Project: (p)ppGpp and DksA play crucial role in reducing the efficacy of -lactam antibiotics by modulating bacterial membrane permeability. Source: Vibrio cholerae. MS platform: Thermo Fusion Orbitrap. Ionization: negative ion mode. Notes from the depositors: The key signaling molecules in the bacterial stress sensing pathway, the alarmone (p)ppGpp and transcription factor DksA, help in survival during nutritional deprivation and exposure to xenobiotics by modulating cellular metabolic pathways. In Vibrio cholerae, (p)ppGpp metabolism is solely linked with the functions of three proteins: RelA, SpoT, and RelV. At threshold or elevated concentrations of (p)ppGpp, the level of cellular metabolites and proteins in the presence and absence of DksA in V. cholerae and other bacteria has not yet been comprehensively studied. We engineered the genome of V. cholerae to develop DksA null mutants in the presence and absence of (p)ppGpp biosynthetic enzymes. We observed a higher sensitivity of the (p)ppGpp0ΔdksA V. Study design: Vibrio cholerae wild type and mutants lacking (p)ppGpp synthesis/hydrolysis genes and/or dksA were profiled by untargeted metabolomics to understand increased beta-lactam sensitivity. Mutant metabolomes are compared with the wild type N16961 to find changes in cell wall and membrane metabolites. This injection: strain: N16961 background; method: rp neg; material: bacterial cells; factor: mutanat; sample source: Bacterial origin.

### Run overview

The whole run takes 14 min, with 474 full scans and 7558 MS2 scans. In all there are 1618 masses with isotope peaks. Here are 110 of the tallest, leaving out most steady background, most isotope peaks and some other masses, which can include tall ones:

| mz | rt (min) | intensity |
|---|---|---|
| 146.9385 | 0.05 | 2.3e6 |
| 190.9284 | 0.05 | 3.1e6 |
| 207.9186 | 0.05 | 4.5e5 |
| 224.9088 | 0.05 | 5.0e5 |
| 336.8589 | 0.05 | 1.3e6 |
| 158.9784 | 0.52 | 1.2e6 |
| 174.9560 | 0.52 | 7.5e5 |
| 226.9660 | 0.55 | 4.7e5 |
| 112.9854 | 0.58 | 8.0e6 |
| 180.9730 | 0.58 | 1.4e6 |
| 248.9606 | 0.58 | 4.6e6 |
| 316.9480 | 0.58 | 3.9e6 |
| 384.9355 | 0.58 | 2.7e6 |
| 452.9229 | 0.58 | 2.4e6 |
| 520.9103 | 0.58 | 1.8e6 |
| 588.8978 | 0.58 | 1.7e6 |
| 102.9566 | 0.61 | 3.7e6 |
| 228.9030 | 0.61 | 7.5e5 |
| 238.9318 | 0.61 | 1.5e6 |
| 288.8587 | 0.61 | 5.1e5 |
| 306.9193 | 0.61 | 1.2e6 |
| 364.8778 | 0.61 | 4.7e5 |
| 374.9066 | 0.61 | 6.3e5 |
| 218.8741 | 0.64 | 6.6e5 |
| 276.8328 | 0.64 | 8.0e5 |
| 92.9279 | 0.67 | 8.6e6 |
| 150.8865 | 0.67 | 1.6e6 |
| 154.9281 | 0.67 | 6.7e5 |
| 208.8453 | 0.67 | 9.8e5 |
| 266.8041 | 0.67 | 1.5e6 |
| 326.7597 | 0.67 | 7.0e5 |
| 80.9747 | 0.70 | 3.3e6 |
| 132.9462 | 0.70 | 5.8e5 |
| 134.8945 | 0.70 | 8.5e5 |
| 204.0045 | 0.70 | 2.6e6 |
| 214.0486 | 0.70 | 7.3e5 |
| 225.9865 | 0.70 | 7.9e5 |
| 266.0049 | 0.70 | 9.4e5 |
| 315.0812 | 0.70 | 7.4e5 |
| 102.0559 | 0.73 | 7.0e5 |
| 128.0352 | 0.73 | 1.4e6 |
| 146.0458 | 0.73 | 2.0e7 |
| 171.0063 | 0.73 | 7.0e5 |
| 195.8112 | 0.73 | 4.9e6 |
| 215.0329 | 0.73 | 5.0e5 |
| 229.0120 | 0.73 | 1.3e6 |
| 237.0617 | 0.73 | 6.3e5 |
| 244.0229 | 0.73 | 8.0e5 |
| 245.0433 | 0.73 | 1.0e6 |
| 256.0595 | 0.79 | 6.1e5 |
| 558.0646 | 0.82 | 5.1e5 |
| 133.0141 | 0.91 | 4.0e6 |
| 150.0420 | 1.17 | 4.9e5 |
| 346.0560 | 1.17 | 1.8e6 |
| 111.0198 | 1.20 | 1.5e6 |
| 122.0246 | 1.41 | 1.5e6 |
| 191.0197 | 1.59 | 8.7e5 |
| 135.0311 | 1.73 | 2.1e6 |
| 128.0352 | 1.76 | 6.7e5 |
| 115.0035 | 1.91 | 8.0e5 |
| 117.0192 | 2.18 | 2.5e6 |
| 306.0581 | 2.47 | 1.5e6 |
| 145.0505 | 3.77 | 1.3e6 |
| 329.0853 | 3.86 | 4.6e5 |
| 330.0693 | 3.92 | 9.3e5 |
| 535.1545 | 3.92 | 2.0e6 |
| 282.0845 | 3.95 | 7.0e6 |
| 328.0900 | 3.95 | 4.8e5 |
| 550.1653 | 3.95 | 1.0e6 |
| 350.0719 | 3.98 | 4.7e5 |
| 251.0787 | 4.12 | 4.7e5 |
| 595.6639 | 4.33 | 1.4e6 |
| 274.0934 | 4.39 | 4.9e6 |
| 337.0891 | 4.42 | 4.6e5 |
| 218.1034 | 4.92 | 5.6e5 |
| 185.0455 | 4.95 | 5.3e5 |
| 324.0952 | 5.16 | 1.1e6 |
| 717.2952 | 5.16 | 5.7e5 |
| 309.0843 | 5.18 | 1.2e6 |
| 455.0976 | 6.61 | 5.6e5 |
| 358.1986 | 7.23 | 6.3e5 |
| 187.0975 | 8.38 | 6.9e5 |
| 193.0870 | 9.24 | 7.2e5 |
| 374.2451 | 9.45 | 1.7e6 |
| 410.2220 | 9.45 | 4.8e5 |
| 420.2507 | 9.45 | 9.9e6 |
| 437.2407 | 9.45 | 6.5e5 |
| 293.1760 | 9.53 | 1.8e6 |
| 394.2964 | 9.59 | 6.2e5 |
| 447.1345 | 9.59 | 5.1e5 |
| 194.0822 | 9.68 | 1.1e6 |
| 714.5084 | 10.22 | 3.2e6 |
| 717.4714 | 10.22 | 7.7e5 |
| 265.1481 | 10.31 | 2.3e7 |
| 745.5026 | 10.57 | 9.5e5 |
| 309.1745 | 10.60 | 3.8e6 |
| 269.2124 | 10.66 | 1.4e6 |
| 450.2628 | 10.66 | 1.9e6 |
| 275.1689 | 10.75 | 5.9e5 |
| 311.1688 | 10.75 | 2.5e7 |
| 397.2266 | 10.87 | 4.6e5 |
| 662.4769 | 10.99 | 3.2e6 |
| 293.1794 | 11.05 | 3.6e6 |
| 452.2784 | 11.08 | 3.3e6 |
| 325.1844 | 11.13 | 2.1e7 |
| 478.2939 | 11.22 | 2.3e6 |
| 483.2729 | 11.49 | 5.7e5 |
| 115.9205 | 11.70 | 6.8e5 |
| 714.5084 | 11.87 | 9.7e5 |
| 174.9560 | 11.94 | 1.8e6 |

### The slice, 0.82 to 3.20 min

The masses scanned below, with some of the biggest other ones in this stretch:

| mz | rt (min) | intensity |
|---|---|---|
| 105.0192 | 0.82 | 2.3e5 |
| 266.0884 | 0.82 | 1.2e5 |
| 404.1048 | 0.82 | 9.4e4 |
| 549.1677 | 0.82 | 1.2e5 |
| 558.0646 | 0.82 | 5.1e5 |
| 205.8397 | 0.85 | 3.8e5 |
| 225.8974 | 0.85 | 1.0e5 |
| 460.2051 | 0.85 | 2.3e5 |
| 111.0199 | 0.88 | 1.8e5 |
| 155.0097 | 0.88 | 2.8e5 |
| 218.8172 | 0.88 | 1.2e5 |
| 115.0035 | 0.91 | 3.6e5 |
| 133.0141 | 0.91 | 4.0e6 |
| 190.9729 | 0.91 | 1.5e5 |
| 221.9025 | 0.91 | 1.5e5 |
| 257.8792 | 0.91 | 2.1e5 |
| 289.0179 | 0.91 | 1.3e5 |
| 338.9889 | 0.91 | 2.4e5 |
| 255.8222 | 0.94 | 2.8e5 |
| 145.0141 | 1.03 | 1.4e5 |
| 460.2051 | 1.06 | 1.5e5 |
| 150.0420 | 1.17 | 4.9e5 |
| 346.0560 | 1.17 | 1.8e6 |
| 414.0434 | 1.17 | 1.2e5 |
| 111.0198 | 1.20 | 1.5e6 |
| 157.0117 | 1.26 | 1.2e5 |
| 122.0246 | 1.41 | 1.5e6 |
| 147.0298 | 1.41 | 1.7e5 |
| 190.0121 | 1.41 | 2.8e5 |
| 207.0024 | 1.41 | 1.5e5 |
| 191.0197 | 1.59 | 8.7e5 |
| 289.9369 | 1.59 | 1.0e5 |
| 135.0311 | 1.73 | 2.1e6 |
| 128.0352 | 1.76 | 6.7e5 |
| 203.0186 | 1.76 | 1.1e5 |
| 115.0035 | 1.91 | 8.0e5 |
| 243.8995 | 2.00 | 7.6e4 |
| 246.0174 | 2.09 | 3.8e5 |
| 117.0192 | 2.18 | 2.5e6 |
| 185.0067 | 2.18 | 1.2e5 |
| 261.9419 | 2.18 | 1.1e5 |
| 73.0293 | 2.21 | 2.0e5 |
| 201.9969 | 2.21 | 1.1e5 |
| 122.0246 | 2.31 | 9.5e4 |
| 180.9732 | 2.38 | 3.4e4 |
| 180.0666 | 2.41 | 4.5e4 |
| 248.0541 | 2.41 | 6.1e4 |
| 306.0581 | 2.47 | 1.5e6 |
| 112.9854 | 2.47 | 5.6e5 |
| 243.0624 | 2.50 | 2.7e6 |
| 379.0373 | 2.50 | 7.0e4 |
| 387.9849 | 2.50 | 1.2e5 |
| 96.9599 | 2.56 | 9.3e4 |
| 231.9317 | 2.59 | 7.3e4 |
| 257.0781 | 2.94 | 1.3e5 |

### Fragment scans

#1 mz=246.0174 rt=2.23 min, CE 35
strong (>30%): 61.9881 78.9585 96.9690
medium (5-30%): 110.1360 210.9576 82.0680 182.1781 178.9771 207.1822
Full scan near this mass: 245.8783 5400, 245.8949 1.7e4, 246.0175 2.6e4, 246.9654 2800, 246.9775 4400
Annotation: Composition C8H9NO6P-; not identified further. Confidence 1.00.
Assigned peaks: 96.9690 H2O4P-; 78.9585 O3P-

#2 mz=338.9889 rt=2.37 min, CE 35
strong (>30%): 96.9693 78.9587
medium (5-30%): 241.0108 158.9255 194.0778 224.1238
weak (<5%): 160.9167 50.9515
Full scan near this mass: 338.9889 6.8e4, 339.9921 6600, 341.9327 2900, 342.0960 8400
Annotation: Ion C6H13O12P2-, likely [M-H]- of C6H14O12P2; structure open. Confidence 0.98. Likely class: Organooxygen compounds.
Assigned peaks: 241.0108 C6H10O8P- (H3PO4 lost); 96.9693 H2O4P-; 78.9587 O3P-

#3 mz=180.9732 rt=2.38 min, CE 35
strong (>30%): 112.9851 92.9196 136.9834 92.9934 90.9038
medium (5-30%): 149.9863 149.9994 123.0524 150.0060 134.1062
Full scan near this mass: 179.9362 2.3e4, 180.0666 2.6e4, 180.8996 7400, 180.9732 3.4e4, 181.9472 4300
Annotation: Likely inorganic or metal-containing ion. Confidence 0.80.

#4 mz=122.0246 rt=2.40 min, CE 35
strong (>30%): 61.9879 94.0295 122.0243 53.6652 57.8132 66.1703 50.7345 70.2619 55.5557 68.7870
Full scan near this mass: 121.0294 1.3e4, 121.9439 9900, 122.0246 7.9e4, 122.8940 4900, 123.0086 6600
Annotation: Best ion formula, uncertain: C6H4NO2-. Some main peaks are unassigned, so the spectrum may be mixed.

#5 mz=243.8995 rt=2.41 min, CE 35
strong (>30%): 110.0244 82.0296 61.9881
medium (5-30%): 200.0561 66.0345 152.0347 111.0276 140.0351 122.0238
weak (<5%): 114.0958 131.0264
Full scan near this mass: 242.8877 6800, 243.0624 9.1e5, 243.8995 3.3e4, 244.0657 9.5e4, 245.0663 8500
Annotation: Likely inorganic or metal-containing ion. This scan alone may not settle the call. Confidence 0.78. The spectrum may be mixed.

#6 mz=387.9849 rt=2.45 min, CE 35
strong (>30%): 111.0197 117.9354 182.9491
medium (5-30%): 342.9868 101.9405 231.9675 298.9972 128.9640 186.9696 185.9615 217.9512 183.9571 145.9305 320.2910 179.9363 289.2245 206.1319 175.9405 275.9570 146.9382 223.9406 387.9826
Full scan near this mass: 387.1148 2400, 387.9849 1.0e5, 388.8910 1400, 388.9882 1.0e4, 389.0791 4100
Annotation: Likely inorganic or metal-containing ion. Confidence 0.80.

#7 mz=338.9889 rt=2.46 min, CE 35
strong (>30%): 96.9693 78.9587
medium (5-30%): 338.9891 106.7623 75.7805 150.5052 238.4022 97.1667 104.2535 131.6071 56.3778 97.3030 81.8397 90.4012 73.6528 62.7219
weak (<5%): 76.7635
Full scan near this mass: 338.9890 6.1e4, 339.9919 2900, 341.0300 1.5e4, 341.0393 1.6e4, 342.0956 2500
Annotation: Ion C6H13O12P2-, likely [M-H]- of C6H14O12P2; structure open. Confidence 0.73.
Assigned peaks: 338.9891 C6H13O12P2- precursor; 96.9693 H2O4P-; 78.9587 O3P-
Candidates for C6H14O12P2 [M-H]-, with the chance of each: 1,6-di-O-phosphono-fructose, O=C(COP(=O)(O)O)C(O)C(O)C(O)COP(=O)(O)O 14%; Fosfructose, O=P(O)(O)OCC1OC(O)(COP(=O)(O)O)C(O)C1O 13%; Fructose 2,6-bisphosphate, O=P(O)(O)OCC1OC(CO)(OP(=O)(O)O)C(O)C1O 9%; Glucose-1,6-diphosphate, O=P(O)(O)OCC1OC(OP(=O)(O)O)C(O)C(O)C1O 8%; Inositol 3,4-bisphosphate, O=P(O)(O)OC1C(O)C(O)C(O)C(O)C1OP(=O)(O)O 4%; none of these 52%

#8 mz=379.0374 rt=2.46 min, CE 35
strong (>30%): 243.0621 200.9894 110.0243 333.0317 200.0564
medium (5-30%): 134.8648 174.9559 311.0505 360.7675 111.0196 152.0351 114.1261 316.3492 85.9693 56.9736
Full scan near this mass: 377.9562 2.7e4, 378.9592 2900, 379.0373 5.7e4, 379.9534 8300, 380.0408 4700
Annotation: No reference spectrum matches. Formula candidates: C10H11N4O12-, score 0.14. Mass differences fit CH2O2 to 333.0317.

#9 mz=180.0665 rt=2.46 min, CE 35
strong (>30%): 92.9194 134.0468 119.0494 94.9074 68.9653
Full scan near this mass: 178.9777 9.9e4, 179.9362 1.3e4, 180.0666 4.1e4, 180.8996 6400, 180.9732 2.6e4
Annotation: Best ion formula, uncertain: C9H10NO3-. Some main peaks are unassigned, so the spectrum may be mixed.

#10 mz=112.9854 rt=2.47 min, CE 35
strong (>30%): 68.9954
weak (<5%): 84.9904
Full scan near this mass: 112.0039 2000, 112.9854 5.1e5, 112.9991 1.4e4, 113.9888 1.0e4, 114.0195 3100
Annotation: Likely Trifluoroacetic acid, O=C(O)C(F)(F)F (C2HF3O2, [M-H]-). Confidence 0.81.
Assigned peaks: 68.9954 CF3- (CO2 lost)
Candidates for C2HF3O2 [M-H]-, with the chance of each: Trifluoroacetic acid, O=C(O)C(F)(F)F 81%; none of these 19%

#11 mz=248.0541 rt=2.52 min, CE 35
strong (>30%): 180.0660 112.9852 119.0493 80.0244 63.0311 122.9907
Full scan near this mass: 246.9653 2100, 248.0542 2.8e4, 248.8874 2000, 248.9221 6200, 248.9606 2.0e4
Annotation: Composition C10H11NNaO5-; not identified further. Another ion of the same compound would help confirm this. Confidence 0.95.
Assigned peaks: 180.0660 C9H10NO3- (CHNaO2 lost); 119.0493 C8H7O-; 112.9852 C2H2NaO4-

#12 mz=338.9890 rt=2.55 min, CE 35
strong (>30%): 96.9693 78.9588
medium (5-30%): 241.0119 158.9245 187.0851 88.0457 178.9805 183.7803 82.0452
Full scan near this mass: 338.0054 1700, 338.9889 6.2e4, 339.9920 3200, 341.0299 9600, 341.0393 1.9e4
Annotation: Ion C6H13O12P2-, likely [M-H]- of C6H14O12P2; structure open. Confidence 0.97. Likely class: Organooxygen compounds.
Assigned peaks: 241.0119 C6H10O8P- (H3PO4 lost); 96.9693 H2O4P-; 78.9588 O3P-

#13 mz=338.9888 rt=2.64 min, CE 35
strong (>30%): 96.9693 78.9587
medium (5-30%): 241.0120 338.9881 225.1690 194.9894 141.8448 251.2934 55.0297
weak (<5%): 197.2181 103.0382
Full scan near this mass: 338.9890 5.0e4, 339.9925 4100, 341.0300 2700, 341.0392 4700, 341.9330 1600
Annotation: Ion C6H13O12P2-, likely [M-H]- of C6H14O12P2; structure open. Confidence 0.96. Likely class: Organooxygen compounds.
Assigned peaks: 338.9881 C6H13O12P2- precursor; 241.0120 C6H10O8P- (H3PO4 lost); 96.9693 H2O4P-; 78.9587 O3P-

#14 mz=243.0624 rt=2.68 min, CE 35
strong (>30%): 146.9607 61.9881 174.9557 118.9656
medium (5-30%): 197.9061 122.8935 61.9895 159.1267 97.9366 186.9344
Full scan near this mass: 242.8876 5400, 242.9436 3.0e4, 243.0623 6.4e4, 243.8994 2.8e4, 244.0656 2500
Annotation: Composition C9H11N2O6-; not identified further. Some main peaks are unassigned, so the spectrum may be mixed.

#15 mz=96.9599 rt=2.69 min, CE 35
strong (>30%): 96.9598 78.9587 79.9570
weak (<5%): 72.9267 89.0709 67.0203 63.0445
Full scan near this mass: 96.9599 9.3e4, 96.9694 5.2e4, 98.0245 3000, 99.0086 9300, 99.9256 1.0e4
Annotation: Likely inorganic or metal-containing ion. This scan alone may not settle the call. Confidence 0.78.

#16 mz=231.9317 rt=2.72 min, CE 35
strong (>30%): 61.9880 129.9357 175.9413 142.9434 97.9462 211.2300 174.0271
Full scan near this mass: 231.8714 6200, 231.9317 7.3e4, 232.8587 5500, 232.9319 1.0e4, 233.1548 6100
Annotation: Likely inorganic or metal-containing ion. Confidence 0.80.

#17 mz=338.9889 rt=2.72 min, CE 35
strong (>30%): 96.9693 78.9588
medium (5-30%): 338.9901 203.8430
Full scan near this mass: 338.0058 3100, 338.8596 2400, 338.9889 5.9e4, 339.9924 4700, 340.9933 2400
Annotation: Ion C6H13O12P2-, likely [M-H]- of C6H14O12P2; structure open. This scan alone may not settle the call. Confidence 0.85.
Assigned peaks: 338.9901 C6H13O12P2- precursor; 96.9693 H2O4P-; 78.9588 O3P-
Candidates for C6H14O12P2 [M-H]-, with the chance of each: Fructose 2,6-bisphosphate, O=P(O)(O)OCC1OC(CO)(OP(=O)(O)O)C(O)C1O 29%; Fosfructose, O=P(O)(O)OCC1OC(O)(COP(=O)(O)O)C(O)C1O 13%; Glucose-1,6-diphosphate, O=P(O)(O)OCC1OC(OP(=O)(O)O)C(O)C(O)C1O 10%; none of these 48%

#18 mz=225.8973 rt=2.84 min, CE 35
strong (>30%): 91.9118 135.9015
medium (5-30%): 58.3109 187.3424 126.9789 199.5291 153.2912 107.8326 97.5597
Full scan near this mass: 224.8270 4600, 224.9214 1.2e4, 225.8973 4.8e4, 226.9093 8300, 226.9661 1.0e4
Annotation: Likely inorganic or metal-containing ion. This scan alone may not settle the call. Confidence 0.78.

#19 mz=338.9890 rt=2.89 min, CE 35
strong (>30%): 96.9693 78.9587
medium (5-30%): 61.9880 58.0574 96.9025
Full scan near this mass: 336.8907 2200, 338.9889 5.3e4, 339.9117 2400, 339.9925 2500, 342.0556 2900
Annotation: Ion C6H13O12P2-, likely [M-H]- of C6H14O12P2; structure open. Confidence 0.93.
Assigned peaks: 96.9693 H2O4P-; 78.9587 O3P-

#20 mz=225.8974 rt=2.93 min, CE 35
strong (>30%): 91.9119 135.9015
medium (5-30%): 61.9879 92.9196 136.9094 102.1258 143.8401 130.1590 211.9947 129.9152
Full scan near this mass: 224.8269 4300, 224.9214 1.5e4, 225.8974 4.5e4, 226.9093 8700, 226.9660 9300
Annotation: Likely inorganic or metal-containing ion. Confidence 0.80.

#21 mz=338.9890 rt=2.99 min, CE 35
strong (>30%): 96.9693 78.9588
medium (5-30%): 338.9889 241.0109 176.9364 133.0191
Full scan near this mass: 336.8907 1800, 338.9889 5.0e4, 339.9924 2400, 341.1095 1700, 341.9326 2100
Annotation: Ion C6H13O12P2-, likely [M-H]- of C6H14O12P2; structure open. Confidence 0.99.
Assigned peaks: 338.9889 C6H13O12P2- precursor; 241.0109 C6H10O8P- (H3PO4 lost); 96.9693 H2O4P-; 78.9588 O3P-

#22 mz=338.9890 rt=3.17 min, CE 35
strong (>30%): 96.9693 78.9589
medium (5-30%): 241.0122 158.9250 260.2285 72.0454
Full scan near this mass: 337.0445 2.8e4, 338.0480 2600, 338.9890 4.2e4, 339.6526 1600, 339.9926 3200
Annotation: Ion C6H13O12P2-, likely [M-H]- of C6H14O12P2; structure open. Confidence 0.98. Likely class: Organooxygen compounds.
Assigned peaks: 241.0122 C6H10O8P- (H3PO4 lost); 96.9693 H2O4P-; 78.9589 O3P-

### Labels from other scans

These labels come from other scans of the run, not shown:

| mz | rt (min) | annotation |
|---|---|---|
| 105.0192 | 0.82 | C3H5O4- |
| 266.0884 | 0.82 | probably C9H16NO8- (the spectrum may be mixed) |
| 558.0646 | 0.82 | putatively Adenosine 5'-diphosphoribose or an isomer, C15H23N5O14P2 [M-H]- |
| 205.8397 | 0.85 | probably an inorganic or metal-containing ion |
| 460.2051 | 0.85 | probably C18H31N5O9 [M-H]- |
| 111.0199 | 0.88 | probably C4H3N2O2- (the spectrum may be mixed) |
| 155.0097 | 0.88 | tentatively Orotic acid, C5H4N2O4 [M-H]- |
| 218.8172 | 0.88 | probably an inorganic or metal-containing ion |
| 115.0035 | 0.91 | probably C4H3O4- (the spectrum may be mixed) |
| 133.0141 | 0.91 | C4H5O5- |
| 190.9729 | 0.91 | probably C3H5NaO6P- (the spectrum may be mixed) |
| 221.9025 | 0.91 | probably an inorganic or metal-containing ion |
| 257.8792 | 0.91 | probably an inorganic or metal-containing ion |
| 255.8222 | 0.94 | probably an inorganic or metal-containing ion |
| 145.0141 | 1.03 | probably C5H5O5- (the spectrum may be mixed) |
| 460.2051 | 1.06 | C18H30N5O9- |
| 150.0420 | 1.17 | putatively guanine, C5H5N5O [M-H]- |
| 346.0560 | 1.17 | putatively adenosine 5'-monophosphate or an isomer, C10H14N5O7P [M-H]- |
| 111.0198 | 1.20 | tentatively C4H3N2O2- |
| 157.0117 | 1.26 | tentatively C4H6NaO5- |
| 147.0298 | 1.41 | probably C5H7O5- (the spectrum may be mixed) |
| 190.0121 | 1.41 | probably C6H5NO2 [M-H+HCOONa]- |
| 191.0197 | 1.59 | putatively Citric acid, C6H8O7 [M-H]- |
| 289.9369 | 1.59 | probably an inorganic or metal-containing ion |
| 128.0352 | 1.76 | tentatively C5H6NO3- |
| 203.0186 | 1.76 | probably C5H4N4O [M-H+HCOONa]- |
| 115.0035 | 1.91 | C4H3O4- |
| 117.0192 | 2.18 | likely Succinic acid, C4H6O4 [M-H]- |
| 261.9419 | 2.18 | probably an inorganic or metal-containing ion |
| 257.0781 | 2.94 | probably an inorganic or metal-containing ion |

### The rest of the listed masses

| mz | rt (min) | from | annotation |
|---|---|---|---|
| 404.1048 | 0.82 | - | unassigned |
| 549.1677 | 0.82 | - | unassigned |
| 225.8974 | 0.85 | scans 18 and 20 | probably an inorganic or metal-containing ion |
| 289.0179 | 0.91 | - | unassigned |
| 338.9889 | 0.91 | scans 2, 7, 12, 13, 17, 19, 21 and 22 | probably C6H14O12P2 [M-H]- |
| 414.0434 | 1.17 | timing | probably [M-H+HCOONa]- of the molecule that gives 346.0560 (putatively adenosine 5'-monophosphate or an isomer) |
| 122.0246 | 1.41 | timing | probably [M-H]- of the molecule that gives 190.0121 (C6H5NO2) |
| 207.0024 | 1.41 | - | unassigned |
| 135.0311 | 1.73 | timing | probably [M-H]- of the molecule that gives 203.0186 (C5H4N4O) |
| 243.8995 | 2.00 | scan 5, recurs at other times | probably an inorganic or metal-containing ion (perhaps background, or a peak's tail) |
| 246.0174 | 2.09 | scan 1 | C8H9NO6P- |
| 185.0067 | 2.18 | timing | probably [M-H+HCOONa]- of the molecule that gives 117.0192 (likely Succinic acid) |
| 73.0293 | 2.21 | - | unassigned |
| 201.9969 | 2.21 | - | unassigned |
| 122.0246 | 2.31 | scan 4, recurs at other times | tentatively C6H4NO2- (the spectrum may be mixed) (perhaps background, or a peak's tail) |
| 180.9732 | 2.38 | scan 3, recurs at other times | probably an inorganic or metal-containing ion (perhaps background, or a peak's tail) |
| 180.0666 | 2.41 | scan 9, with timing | C9H10NO3-, probably an in-source fragment of the molecule that gives 248.0541 (C10H11NNaO5-) |
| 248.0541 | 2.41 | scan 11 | probably C10H11NNaO5- |
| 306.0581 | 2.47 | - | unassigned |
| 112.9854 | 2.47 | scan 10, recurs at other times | likely Trifluoroacetic acid, C2HF3O2 [M-H]-, usually a lab contaminant (perhaps background, or a peak's tail) |
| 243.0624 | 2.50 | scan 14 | probably C9H11N2O6- (the spectrum may be mixed) |
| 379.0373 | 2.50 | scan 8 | unassigned |
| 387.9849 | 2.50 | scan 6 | probably an inorganic or metal-containing ion |
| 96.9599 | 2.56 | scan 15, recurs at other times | probably an inorganic or metal-containing ion (perhaps background, or a peak's tail) |
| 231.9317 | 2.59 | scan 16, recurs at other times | probably an inorganic or metal-containing ion (perhaps background, or a peak's tail) |

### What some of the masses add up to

- At 1.17 min, 2 masses probably come from one molecule, putatively adenosine 5'-monophosphate or an isomer (C10H14N5O7P): 346.0560 [M-H]- and 414.0434 [M-H+HCOONa]-.
- At 1.41 min, 2 masses probably come from one molecule, C6H5NO2: 190.0121 [M-H+HCOONa]- and 122.0246 [M-H]-.
- At 1.76 min, 2 masses probably come from one molecule, C5H4N4O: 203.0186 [M-H+HCOONa]- and 135.0311 [M-H]-.
- At 2.18 min, 2 masses probably come from one molecule, likely Succinic acid (C4H6O4): 117.0192 [M-H]- and 185.0067 [M-H+HCOONa]-.